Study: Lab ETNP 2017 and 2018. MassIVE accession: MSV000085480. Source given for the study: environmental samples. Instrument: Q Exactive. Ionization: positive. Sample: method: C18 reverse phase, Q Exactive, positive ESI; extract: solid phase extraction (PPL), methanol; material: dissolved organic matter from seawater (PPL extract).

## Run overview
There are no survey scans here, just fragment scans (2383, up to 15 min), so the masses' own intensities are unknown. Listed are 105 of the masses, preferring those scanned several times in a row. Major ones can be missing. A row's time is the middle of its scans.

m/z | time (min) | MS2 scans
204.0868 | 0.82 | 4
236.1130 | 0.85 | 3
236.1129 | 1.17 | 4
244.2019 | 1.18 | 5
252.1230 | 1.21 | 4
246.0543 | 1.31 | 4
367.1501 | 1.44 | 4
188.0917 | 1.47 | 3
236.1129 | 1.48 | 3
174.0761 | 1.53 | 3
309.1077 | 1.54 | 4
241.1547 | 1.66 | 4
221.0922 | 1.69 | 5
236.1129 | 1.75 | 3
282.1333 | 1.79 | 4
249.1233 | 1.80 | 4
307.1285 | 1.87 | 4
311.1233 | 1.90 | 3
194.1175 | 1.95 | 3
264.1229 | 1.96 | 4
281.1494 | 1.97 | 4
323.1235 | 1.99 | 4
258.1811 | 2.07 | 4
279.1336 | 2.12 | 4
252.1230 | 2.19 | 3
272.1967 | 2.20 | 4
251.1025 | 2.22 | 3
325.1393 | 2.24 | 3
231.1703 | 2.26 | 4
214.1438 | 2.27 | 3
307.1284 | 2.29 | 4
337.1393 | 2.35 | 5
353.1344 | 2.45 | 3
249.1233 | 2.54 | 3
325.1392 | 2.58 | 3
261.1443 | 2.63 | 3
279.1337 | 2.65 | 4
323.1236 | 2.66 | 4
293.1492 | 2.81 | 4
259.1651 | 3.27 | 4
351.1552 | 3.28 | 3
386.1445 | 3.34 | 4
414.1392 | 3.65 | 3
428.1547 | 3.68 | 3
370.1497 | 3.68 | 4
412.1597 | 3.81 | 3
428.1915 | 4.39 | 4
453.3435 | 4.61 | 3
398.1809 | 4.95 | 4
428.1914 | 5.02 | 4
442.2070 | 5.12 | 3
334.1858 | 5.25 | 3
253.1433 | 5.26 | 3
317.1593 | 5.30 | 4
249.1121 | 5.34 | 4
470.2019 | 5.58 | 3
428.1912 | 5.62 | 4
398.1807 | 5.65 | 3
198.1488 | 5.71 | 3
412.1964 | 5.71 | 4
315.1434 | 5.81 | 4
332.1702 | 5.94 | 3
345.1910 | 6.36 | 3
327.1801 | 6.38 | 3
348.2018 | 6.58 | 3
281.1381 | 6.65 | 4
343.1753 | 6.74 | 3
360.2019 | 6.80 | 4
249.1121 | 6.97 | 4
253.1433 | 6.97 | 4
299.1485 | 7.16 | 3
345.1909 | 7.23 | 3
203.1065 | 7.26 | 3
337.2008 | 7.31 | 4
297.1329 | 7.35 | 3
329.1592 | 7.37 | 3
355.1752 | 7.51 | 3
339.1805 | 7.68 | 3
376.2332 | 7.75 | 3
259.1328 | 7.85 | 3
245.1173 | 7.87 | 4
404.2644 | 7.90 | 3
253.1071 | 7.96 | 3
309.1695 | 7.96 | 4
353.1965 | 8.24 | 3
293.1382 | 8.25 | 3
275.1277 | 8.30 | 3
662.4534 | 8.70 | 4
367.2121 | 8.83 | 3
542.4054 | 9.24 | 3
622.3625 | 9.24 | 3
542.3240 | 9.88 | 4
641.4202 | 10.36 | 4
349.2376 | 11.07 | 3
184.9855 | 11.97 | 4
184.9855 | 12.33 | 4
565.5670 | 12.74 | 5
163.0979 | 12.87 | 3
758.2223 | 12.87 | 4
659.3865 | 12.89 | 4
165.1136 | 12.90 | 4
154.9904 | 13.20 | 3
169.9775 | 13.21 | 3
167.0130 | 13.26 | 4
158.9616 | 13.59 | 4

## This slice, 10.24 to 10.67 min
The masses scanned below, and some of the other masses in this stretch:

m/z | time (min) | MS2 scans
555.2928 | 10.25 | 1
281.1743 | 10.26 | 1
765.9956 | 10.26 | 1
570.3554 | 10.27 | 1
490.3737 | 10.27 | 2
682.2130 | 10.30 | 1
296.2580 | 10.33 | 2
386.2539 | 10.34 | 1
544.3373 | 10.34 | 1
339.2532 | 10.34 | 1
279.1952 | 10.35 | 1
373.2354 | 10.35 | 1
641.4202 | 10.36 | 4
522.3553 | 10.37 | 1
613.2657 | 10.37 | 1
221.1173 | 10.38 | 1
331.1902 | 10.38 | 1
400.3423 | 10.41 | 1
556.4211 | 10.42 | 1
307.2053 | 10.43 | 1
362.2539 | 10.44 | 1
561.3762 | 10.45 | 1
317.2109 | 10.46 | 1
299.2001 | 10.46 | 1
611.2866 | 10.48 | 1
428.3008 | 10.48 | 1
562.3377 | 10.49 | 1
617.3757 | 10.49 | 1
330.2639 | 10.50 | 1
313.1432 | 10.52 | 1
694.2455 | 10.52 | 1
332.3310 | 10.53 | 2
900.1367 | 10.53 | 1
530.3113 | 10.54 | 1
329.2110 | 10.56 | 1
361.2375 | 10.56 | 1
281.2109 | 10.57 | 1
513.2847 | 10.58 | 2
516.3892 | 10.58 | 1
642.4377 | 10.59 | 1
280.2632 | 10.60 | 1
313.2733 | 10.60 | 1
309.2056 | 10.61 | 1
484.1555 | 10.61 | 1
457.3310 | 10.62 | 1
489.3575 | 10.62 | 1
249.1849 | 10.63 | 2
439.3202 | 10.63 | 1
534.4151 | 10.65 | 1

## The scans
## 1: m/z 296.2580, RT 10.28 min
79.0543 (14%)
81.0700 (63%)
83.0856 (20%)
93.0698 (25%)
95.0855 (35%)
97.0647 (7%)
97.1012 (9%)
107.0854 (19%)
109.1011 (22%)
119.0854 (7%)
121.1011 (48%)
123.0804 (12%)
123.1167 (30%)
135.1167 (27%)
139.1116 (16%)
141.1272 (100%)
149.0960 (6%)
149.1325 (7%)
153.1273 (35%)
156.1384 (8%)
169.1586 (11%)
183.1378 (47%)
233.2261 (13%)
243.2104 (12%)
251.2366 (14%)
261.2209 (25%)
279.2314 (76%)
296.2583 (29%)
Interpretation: Ion formula C18H34NO2+; adduct and structure open.
Peak formulas, by exact mass: 296.2583: precursor; 279.2314: C18H31O2+ (loss of NH3); 261.2209: C18H29O+ (loss of H2O + NH3); 251.2366: C17H31O+ (loss of CH3NO); 243.2104: C18H27+ (loss of 2 H2O + NH3); 233.2261: C17H29+ (loss of CH5NO2); 183.1378: C11H19O2+; 169.1586: C11H21O+; 156.1384: C9H18NO+; 153.1273: C10H17O+; 149.1325: C11H17+; 149.0960: C10H13O+; 141.1272: C9H17O+; 139.1116: C9H15O+; 135.1167: C10H15+; 123.1167: C9H15+; 123.0804: C8H11O+; 121.1011: C9H13+; 119.0854: C9H11+; 109.1011: C8H13+; 107.0854: C8H11+; 97.1012: C7H13+; 97.0647: C6H9O+; 95.0855: C7H11+; 93.0698: C7H9+; 83.0856: C6H11+; 81.0700: C6H9+; 79.0543: C6H7+

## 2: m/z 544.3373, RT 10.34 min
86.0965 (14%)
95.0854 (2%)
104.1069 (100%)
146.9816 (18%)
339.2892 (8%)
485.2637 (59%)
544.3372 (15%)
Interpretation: [M+Na]+ of LPC 18:1, C26H52NO7P; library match, given at the level the spectrum supports.
Peak formulas, by exact mass: 544.3372: precursor; 485.2637: C23H43NaO7P+ (loss of C3H9N); 339.2892: C21H39O3+; 146.9816: C2H5NaO4P+; 104.1069: C5H14NO+; 95.0854: C7H11+; 86.0965: C5H12N+

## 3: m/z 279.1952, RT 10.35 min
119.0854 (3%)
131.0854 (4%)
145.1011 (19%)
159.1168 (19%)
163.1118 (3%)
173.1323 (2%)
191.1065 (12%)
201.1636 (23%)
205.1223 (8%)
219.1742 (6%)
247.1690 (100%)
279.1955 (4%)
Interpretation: Ion formula C17H27O3+; adduct and structure open.
Peak formulas, by exact mass: 279.1955: precursor; 247.1690: C16H23O2+ (loss of CH4O); 219.1742: C15H23O+ (loss of C2H4O2); 205.1223: C13H17O2+ (loss of C4H10O); 201.1636: C15H21+ (loss of C2H6O3); 191.1065: C12H15O2+ (loss of C5H12O); 159.1168: C12H15+; 145.1011: C11H13+

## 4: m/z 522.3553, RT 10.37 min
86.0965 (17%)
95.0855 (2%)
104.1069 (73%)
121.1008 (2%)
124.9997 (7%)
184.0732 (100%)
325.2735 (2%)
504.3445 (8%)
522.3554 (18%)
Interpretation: Comes out with scan 2, and the two masses fit one molecule, C26H52NO7P, as [M+Na]+ there and [M+H]+ here. [M+H]+ of LPC 18:1, C26H52NO7P (rule-based lipid annotation).
Peak formulas, by exact mass: 522.3554: precursor; 504.3445: C26H51NO6P+ (loss of H2O); 184.0732: C5H15NO4P+; 124.9997: C2H6O4P+; 104.1069: C5H14NO+; 86.0965: C5H12N+

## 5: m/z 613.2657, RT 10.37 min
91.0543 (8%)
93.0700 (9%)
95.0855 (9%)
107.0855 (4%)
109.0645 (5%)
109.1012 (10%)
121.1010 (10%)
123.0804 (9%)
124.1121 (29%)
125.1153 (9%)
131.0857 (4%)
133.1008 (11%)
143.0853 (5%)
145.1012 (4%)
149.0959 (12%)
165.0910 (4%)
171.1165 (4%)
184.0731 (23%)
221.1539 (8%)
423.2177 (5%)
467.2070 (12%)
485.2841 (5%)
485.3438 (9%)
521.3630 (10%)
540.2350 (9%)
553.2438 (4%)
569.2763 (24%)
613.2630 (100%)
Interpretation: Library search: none. Candidate ion formulas, none certain: C34H37N4O7+ 0.16. Mass differences fit CO2 to 569.2763, C2H4O2 to 553.2438, C6H10O4 to 467.2070. By mass alone: 171.1165 C13H15+, 149.0959 C10H13O+, 145.1012 C11H13+, 143.0853 C11H11+, 133.1008 C10H13+, 131.0857 C10H11+, 124.1121 C8H14N+, 123.0804 C8H11O+, 121.1010 C9H13+, 109.1012 C8H13+, 109.0645 C7H9O+, 107.0855 C8H11+, 95.0855 C7H11+, 93.0700 C7H9+, 91.0543 C7H7+. Often a marker: 91.0543 (benzyl or tropylium); isomers are possible.

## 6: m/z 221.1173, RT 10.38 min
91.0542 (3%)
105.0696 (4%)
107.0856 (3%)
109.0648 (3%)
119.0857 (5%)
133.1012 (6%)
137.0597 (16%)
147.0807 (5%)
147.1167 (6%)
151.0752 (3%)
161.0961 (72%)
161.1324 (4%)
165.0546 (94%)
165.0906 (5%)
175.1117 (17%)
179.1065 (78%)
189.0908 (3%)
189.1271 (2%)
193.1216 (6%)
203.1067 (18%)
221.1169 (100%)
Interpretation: Ion C13H17O3+, likely [M+H]+ of C13H16O3; structure open.
Chance of each structure for C13H16O3 [M+H]+: CC(=O)C=CC12OC1(C)C=CC(=O)C2(C)C: 29%; 7-tert-butyl-1-oxaspiro[4.5]deca-6,9-diene-2,8-dione, CC(C)(C)C1=CC2(C=CC1=O)CCC(=O)O2: 5%; something else: 66%
Peak formulas, by exact mass: 221.1169: precursor; 203.1067: C13H15O2+ (loss of H2O); 193.1216: C12H17O2+ (loss of CO); 179.1065: C11H15O2+ (loss of C2H2O); 175.1117: C12H15O+ (loss of CH2O2); 165.0906: C10H13O2+ (loss of C3H4O); 165.0546: C9H9O3+ (loss of C4H8); 161.0961: C11H13O+ (loss of C2H4O2); 147.1167: C11H15+ (loss of C2H2O3); 147.0807: C10H11O+ (loss of C3H6O2); 137.0597: C8H9O2+ (loss of C5H8O); 133.1012: C10H13+ (loss of C3H4O3); 119.0857: C9H11+; 105.0696: C8H9+

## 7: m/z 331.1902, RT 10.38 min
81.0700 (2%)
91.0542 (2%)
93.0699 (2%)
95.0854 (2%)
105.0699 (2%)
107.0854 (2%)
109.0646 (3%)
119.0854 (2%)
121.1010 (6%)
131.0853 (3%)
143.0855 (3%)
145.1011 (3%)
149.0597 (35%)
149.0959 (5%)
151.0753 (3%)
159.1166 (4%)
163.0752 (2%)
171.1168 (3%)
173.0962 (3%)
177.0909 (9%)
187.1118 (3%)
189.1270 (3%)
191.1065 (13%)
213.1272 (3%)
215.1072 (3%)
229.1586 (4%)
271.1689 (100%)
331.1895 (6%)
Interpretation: Ion formula C20H27O4+; adduct and structure open.
Peak formulas, by exact mass: 331.1895: precursor; 271.1689: C18H23O2+ (loss of C2H4O2); 229.1586: C16H21O+; 191.1065: C12H15O2+; 177.0909: C11H13O2+; 149.0959: C10H13O+; 149.0597: C9H9O2+; 121.1010: C9H13+

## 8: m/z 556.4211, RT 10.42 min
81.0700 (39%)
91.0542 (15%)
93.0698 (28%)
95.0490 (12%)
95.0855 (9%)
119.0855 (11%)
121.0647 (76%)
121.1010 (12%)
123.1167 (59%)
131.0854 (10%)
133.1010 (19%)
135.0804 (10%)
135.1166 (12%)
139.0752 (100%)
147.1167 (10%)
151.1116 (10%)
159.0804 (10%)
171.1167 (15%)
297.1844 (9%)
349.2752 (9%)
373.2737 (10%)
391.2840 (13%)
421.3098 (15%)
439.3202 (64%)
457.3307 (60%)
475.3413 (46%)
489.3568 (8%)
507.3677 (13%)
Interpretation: Ion C31H58NO7+, likely [M+NH4]+ of C31H54O7; structure open.
Peak formulas, by exact mass: 507.3677: C30H51O6+; 489.3568: C30H49O5+; 475.3413: C29H47O5+; 457.3307: C29H45O4+; 439.3202: C29H43O3+; 297.1844: C20H25O2+; 171.1167: C13H15+; 159.0804: C11H11O+; 151.1116: C10H15O+; 147.1167: C11H15+; 139.0752: C8H11O2+; 135.1166: C10H15+; 135.0804: C9H11O+; 133.1010: C10H13+; 131.0854: C10H11+; 123.1167: C9H15+; 121.1010: C9H13+; 121.0647: C8H9O+; 119.0855: C9H11+; 95.0855: C7H11+; 95.0490: C6H7O+; 93.0698: C7H9+; 91.0542: C7H7+; 81.0700: C6H9+

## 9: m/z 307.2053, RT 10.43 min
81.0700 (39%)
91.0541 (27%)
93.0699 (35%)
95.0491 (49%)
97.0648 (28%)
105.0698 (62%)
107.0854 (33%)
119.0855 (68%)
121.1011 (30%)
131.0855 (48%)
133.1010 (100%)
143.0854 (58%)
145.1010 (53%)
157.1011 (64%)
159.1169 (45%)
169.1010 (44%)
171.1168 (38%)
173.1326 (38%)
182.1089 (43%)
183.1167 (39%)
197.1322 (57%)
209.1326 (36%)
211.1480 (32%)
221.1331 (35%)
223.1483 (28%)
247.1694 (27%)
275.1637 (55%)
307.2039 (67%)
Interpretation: Best ion formula, uncertain: C22H27O+.
Peak formulas, by exact mass: 307.2039: precursor; 223.1483: C17H19+ (loss of C5H8O); 221.1331: C17H17+ (loss of C5H10O); 211.1480: C16H19+ (loss of C6H8O); 209.1326: C16H17+ (loss of C6H10O); 197.1322: C15H17+; 183.1167: C14H15+; 182.1089: C14H14+•; 173.1326: C13H17+; 171.1168: C13H15+; 169.1010: C13H13+; 159.1169: C12H15+; 157.1011: C12H13+; 145.1010: C11H13+; 143.0854: C11H11+; 133.1010: C10H13+; 131.0855: C10H11+; 121.1011: C9H13+; 119.0855: C9H11+; 107.0854: C8H11+; 105.0698: C8H9+; 97.0648: C6H9O+; 95.0491: C6H7O+; 93.0699: C7H9+; 91.0541: C7H7+; 81.0700: C6H9+

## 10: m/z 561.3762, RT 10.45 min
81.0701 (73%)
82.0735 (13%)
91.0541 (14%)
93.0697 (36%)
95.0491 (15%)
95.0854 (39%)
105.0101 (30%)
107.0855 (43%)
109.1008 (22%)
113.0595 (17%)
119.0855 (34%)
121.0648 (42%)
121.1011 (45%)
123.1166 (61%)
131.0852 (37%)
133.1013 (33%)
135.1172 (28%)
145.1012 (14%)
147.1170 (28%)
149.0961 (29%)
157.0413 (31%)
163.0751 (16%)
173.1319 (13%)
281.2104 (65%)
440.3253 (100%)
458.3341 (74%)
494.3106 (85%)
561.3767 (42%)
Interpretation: Elutes with scan 8, and the two masses fit one molecule, C31H54O7, as [M+NH4]+ there and [M+Na]+ here. That would make the ion C31H54NaO7+.
Peak formulas, by exact mass: 561.3767: precursor; 440.3253: C27H45NaO3+•; 281.2104: C17H29O3+; 173.1319: C13H17+; 163.0751: C10H11O2+; 149.0961: C10H13O+; 147.1170: C11H15+; 145.1012: C11H13+; 135.1172: C10H15+; 133.1013: C10H13+; 131.0852: C10H11+; 123.1166: C9H15+; 121.1011: C9H13+; 121.0648: C8H9O+; 119.0855: C9H11+; 113.0595: C6H9O2+; 109.1008: C8H13+; 107.0855: C8H11+; 95.0854: C7H11+; 95.0491: C6H7O+; 93.0697: C7H9+; 91.0541: C7H7+; 81.0701: C6H9+

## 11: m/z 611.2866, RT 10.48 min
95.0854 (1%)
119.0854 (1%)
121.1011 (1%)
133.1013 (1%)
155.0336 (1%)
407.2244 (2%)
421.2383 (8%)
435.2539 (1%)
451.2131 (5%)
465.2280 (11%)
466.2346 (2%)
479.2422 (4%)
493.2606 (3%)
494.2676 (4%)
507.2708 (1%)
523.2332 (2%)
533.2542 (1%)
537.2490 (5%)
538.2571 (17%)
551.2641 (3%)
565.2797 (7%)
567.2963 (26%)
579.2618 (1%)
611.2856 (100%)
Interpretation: Ion C35H39N4O6+, likely [M+H]+ of C35H38N4O6; structure open.
Chance of each structure for C35H38N4O6 [M+H]+: CCC1=C(C)C2=NC1=CC1=NC(=C(CC(=O)OC)C3=NC(=CC4=NC(=C2)C(CC)=C4C)C(C)C3CCC(=O)O)C(C(=O)O)=C1C (in silico): 6%; CCC1c2cc3[nH]c4c(c3C)C(=O)C(C(=O)O)c4c3nc(cc4[nH]c(cc(n2)C1C)c(C(C)=O)c4C)C(C)C3CCC(=O)OC: 6%; something else: 88%
Peak formulas, by exact mass: 611.2856: precursor; 567.2963: C34H39N4O4+ (loss of CO2); 565.2797: C34H37N4O4+ (loss of CH2O2); 551.2641: C33H35N4O4+ (loss of C2H4O2); 537.2490: C32H33N4O4+ (loss of C3H6O2); 523.2332: C31H31N4O4+ (loss of C4H8O2); 493.2606: C31H33N4O2+; 466.2346: C26H32N3O5+; 465.2280: C29H29N4O2+; 155.0336: C7H7O4+; 119.0854: C9H11+

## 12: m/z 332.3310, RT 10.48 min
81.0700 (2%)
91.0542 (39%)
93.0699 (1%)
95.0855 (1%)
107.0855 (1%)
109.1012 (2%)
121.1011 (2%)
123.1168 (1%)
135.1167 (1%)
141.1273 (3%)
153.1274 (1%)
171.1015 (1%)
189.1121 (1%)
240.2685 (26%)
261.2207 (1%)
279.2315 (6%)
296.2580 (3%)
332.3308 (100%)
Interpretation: Benzyl-dimethyl-tetradecylammonium, CCCCCCCCCCCCCC[N+](C)(C)Cc1ccccc1 or a close isomer (C23H42N, [M]+).
Peak formulas, by exact mass: 332.3308: precursor; 240.2685: C16H34N+ (loss of C7H8); 109.1012: C8H13+; 91.0542: C7H7+; 81.0700: C6H9+

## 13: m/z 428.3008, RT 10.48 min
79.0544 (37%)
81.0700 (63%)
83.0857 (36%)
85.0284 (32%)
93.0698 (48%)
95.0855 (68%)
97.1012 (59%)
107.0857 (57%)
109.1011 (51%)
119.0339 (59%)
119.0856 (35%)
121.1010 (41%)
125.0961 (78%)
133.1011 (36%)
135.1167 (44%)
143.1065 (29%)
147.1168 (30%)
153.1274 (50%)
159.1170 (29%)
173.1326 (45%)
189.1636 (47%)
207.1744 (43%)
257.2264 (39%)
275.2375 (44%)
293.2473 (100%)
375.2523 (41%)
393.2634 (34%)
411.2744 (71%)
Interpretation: Ion C23H42NO6+, likely [M+NH4]+ of C23H38O6; structure open.
Peak formulas, by exact mass: 411.2744: C23H39O6+ (loss of NH3); 393.2634: C23H37O5+ (loss of H2O + NH3); 375.2523: C23H35O4+ (loss of 2 H2O + NH3); 293.2473: C19H33O2+; 275.2375: C19H31O+; 207.1744: C14H23O+; 189.1636: C14H21+; 173.1326: C13H17+; 159.1170: C12H15+; 153.1274: C10H17O+; 147.1168: C11H15+; 143.1065: C8H15O2+; 135.1167: C10H15+; 133.1011: C10H13+; 125.0961: C8H13O+; 121.1010: C9H13+; 119.0856: C9H11+; 119.0339: C4H7O4+; 109.1011: C8H13+; 107.0857: C8H11+; 97.1012: C7H13+; 95.0855: C7H11+; 93.0698: C7H9+; 85.0284: C4H5O2+; 83.0857: C6H11+; 81.0700: C6H9+; 79.0544: C6H7+

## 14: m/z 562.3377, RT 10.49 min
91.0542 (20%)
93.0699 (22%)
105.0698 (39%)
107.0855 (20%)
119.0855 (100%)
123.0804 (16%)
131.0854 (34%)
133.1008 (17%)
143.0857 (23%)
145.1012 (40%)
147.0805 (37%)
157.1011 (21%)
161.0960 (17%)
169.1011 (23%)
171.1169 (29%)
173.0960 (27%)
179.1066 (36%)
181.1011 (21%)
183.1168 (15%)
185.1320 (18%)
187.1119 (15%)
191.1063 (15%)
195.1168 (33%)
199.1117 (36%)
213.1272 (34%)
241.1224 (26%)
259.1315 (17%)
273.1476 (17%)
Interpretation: Ion formula C31H48NO8+; adduct and structure open.
Peak formulas, by exact mass: 273.1476: C17H21O3+; 241.1224: C16H17O2+; 213.1272: C15H17O+; 199.1117: C14H15O+; 195.1168: C15H15+; 191.1063: C12H15O2+; 187.1119: C13H15O+; 185.1320: C14H17+; 183.1168: C14H15+; 181.1011: C14H13+; 179.1066: C11H15O2+; 173.0960: C12H13O+; 171.1169: C13H15+; 169.1011: C13H13+; 161.0960: C11H13O+; 157.1011: C12H13+; 147.0805: C10H11O+; 145.1012: C11H13+; 143.0857: C11H11+; 133.1008: C10H13+; 131.0854: C10H11+; 123.0804: C8H11O+; 119.0855: C9H11+; 107.0855: C8H11+; 105.0698: C8H9+; 93.0699: C7H9+; 91.0542: C7H7+

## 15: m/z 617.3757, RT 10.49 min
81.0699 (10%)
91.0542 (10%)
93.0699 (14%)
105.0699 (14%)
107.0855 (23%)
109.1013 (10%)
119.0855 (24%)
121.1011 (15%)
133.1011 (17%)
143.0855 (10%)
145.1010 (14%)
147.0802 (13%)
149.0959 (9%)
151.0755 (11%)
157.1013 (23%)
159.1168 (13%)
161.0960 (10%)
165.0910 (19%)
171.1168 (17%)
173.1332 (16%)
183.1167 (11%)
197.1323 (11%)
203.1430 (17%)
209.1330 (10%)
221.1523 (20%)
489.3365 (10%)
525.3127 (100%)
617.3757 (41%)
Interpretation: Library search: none. Candidate ion formulas, none certain: C29H53N4O10+ 0.20. By mass alone: 171.1168 C13H15+, 159.1168 C12H15+, 157.1013 C12H13+, 151.0755 C9H11O2+, 149.0959 C10H13O+, 145.1010 C11H13+, 143.0855 C11H11+, 133.1011 C10H13+, 121.1011 C9H13+, 119.0855 C9H11+, 109.1013 C8H13+, 107.0855 C8H11+, 105.0699 C8H9+, 93.0699 C7H9+, 91.0542 C7H7+, 81.0699 C6H9+.

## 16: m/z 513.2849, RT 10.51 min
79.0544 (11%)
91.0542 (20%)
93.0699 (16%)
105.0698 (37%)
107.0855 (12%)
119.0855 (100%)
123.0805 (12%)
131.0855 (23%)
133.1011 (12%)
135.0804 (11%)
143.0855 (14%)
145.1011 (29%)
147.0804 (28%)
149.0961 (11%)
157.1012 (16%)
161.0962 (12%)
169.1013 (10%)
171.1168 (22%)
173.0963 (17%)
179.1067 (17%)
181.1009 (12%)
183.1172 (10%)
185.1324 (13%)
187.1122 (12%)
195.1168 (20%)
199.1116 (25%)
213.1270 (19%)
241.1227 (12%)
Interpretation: Ion formula C30H41O7+; adduct and structure open.
Peak formulas, by exact mass: 241.1227: C16H17O2+; 213.1270: C15H17O+; 199.1116: C14H15O+; 195.1168: C15H15+; 187.1122: C13H15O+; 185.1324: C14H17+; 183.1172: C14H15+; 181.1009: C14H13+; 179.1067: C11H15O2+; 173.0963: C12H13O+; 171.1168: C13H15+; 169.1013: C13H13+; 161.0962: C11H13O+; 157.1012: C12H13+; 149.0961: C10H13O+; 147.0804: C10H11O+; 145.1011: C11H13+; 143.0855: C11H11+; 135.0804: C9H11O+; 133.1011: C10H13+; 131.0855: C10H11+; 123.0805: C8H11O+; 119.0855: C9H11+; 107.0855: C8H11+; 105.0698: C8H9+; 93.0699: C7H9+; 91.0542: C7H7+; 79.0544: C6H7+

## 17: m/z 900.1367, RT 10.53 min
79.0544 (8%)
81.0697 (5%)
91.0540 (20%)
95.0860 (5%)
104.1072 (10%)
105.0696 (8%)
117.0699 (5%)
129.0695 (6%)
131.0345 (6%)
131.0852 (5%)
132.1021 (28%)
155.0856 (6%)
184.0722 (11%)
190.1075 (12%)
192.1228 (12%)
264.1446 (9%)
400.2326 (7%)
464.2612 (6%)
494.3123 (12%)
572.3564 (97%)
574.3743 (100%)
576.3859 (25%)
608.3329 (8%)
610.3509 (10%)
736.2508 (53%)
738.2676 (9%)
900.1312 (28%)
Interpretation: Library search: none. Formula: undetermined. By mass alone: 155.0856 C12H11+, 132.1021 C6H14NO2+, 131.0852 C10H11+, 129.0695 C10H9+, 117.0699 C9H9+, 105.0696 C8H9+, 104.1072 C5H14NO+, 91.0540 C7H7+, 79.0544 C6H7+. Often a marker: 91.0540 (benzyl or tropylium); isomers are possible.

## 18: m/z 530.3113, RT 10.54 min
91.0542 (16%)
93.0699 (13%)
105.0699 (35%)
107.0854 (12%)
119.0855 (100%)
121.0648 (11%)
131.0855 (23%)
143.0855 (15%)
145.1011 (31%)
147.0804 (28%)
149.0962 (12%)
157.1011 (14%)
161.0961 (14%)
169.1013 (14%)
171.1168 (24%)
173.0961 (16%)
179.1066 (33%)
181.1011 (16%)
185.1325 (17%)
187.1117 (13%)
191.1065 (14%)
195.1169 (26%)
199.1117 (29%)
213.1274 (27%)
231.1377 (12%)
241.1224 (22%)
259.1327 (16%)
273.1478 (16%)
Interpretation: Ion C30H44NO7+, likely [M+NH4]+ of C30H40O7; structure open.
Peak formulas, by exact mass: 273.1478: C17H21O3+; 259.1327: C16H19O3+; 241.1224: C16H17O2+; 231.1377: C15H19O2+; 213.1274: C15H17O+; 199.1117: C14H15O+; 195.1169: C15H15+; 191.1065: C12H15O2+; 187.1117: C13H15O+; 185.1325: C14H17+; 181.1011: C14H13+; 179.1066: C11H15O2+; 173.0961: C12H13O+; 171.1168: C13H15+; 169.1013: C13H13+; 161.0961: C11H13O+; 157.1011: C12H13+; 149.0962: C10H13O+; 147.0804: C10H11O+; 145.1011: C11H13+; 143.0855: C11H11+; 131.0855: C10H11+; 121.0648: C8H9O+; 119.0855: C9H11+; 107.0854: C8H11+; 105.0699: C8H9+; 93.0699: C7H9+; 91.0542: C7H7+

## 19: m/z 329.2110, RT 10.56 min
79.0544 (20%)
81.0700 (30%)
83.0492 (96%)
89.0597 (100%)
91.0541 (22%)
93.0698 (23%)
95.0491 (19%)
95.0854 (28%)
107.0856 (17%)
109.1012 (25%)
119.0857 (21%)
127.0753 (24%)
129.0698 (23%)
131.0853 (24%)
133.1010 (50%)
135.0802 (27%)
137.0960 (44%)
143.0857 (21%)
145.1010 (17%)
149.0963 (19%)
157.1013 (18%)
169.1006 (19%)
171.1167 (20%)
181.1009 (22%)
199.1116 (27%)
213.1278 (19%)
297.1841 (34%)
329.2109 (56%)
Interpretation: Ion formula C21H29O3+; adduct and structure open.
Peak formulas, by exact mass: 329.2109: precursor; 297.1841: C20H25O2+ (loss of CH4O); 213.1278: C15H17O+; 199.1116: C14H15O+; 181.1009: C14H13+; 171.1167: C13H15+; 169.1006: C13H13+; 157.1013: C12H13+; 149.0963: C10H13O+; 145.1010: C11H13+; 143.0857: C11H11+; 137.0960: C9H13O+; 135.0802: C9H11O+; 133.1010: C10H13+; 131.0853: C10H11+; 129.0698: C10H9+; 127.0753: C7H11O2+; 119.0857: C9H11+; 109.1012: C8H13+; 107.0856: C8H11+; 95.0854: C7H11+; 95.0491: C6H7O+; 93.0698: C7H9+; 91.0541: C7H7+; 83.0492: C5H7O+; 81.0700: C6H9+; 79.0544: C6H7+

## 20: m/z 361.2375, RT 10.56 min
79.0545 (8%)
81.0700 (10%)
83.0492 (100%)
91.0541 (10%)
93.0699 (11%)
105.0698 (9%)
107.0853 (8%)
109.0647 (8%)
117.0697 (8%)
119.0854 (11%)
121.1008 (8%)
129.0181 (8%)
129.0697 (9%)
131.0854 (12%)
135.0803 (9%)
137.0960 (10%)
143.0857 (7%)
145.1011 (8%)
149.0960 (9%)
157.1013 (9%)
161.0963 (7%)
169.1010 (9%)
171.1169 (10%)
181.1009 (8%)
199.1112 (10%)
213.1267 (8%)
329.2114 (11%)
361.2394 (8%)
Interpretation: Ion C22H33O4+, likely [M+H]+ of C22H32O4; structure open.
Chance of each structure for C22H32O4 [M+H]+: Iloprost, CC#CCC(C)C(O)C=CC1C(O)CC2CC(=CCCCC(=O)O)CC21: 16%; something else: 84%
Peak formulas, by exact mass: 361.2394: precursor; 329.2114: C21H29O3+ (loss of CH4O); 213.1267: C15H17O+; 199.1112: C14H15O+; 181.1009: C14H13+; 171.1169: C13H15+; 169.1010: C13H13+; 161.0963: C11H13O+; 157.1013: C12H13+; 149.0960: C10H13O+; 145.1011: C11H13+; 143.0857: C11H11+; 137.0960: C9H13O+; 135.0803: C9H11O+; 131.0854: C10H11+; 129.0697: C10H9+; 129.0181: C5H5O4+; 121.1008: C9H13+; 119.0854: C9H11+; 117.0697: C9H9+; 109.0647: C7H9O+; 107.0853: C8H11+; 105.0698: C8H9+; 93.0699: C7H9+; 91.0541: C7H7+; 83.0492: C5H7O+; 81.0700: C6H9+; 79.0545: C6H7+

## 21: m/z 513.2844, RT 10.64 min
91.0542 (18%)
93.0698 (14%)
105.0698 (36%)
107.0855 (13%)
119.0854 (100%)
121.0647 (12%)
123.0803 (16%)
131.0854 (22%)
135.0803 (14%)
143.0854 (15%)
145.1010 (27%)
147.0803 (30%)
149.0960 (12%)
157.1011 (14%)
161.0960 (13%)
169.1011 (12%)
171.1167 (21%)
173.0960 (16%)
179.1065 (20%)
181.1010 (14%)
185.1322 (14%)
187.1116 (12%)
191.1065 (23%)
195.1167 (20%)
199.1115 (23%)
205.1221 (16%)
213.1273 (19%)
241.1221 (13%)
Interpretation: Comes out with scan 18, and together they fit one molecule, C30H40O7, as [M+NH4]+ there and [M+H]+ here. The ion is then C30H41O7+.
Peak formulas, by exact mass: 241.1221: C16H17O2+; 213.1273: C15H17O+; 205.1221: C13H17O2+; 199.1115: C14H15O+; 195.1167: C15H15+; 191.1065: C12H15O2+; 187.1116: C13H15O+; 185.1322: C14H17+; 181.1010: C14H13+; 179.1065: C11H15O2+; 173.0960: C12H13O+; 171.1167: C13H15+; 169.1011: C13H13+; 161.0960: C11H13O+; 157.1011: C12H13+; 149.0960: C10H13O+; 147.0803: C10H11O+; 145.1010: C11H13+; 143.0854: C11H11+; 135.0803: C9H11O+; 131.0854: C10H11+; 123.0803: C8H11O+; 121.0647: C8H9O+; 119.0854: C9H11+; 107.0855: C8H11+; 105.0698: C8H9+; 93.0698: C7H9+; 91.0542: C7H7+

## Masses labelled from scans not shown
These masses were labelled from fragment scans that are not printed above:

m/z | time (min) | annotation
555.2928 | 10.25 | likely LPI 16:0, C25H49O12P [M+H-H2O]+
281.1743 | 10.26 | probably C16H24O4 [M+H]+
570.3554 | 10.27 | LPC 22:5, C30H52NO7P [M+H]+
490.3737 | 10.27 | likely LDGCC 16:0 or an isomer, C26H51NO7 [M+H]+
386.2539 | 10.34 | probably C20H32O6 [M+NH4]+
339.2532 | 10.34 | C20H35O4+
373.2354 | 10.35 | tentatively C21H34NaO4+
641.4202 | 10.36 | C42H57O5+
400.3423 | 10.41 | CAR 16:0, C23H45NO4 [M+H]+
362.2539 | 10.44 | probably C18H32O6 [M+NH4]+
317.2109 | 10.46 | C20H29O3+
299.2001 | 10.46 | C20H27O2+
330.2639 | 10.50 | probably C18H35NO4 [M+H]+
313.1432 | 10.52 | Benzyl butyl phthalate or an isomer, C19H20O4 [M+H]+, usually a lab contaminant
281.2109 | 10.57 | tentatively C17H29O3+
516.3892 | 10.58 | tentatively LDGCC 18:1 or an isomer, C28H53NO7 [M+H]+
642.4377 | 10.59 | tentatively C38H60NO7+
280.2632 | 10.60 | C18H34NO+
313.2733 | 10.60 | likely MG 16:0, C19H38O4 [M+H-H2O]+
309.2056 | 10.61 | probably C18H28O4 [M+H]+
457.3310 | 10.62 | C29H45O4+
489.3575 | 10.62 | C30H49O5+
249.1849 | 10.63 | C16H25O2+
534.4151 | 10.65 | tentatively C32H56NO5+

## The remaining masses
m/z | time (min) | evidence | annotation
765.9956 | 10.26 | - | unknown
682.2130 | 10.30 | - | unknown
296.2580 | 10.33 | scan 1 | C18H34NO2+
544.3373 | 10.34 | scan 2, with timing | probably [M+Na]+ of the molecule that gives 522.3553 (LPC 18:1)
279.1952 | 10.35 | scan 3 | C17H27O3+
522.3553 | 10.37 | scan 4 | LPC 18:1, C26H52NO7P [M+H]+
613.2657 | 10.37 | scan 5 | unknown
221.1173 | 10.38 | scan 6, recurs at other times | probably C13H16O3 [M+H]+ (perhaps background, or a peak's tail)
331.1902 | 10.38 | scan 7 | C20H27O4+
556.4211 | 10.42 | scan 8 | probably C31H54O7 [M+NH4]+
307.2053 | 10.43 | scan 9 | tentatively C22H27O+
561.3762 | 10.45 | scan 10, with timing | probably [M+Na]+ of the molecule that gives 556.4211 (C31H54O7)
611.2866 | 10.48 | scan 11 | probably C35H38N4O6 [M+H]+
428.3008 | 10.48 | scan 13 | probably C23H38O6 [M+NH4]+
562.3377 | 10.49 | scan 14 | C31H48NO8+
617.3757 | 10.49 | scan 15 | unknown
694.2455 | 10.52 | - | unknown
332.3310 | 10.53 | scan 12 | Benzyl-dimethyl-tetradecylammonium or an isomer, C23H42N [M]+, usually a lab contaminant
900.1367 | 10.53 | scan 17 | unknown
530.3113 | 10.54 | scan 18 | probably C30H40O7 [M+NH4]+
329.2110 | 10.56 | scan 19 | C21H29O3+
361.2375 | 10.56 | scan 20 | probably C22H32O4 [M+H]+
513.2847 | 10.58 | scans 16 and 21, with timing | probably [M+H]+ of the molecule that gives 530.3113 (C30H40O7)
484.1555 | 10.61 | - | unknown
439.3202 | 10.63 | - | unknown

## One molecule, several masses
- At 10.37 min, 2 masses probably come from one molecule, LPC 18:1 (C26H52NO7P): 522.3553 [M+H]+ and 544.3373 [M+Na]+.
- At 10.42 min, 2 masses probably come from one molecule, C31H54O7: 556.4211 [M+NH4]+ and 561.3762 [M+Na]+.
- At 10.54 min, 2 masses probably come from one molecule, C30H40O7: 530.3113 [M+NH4]+ and 513.2847 [M+H]+.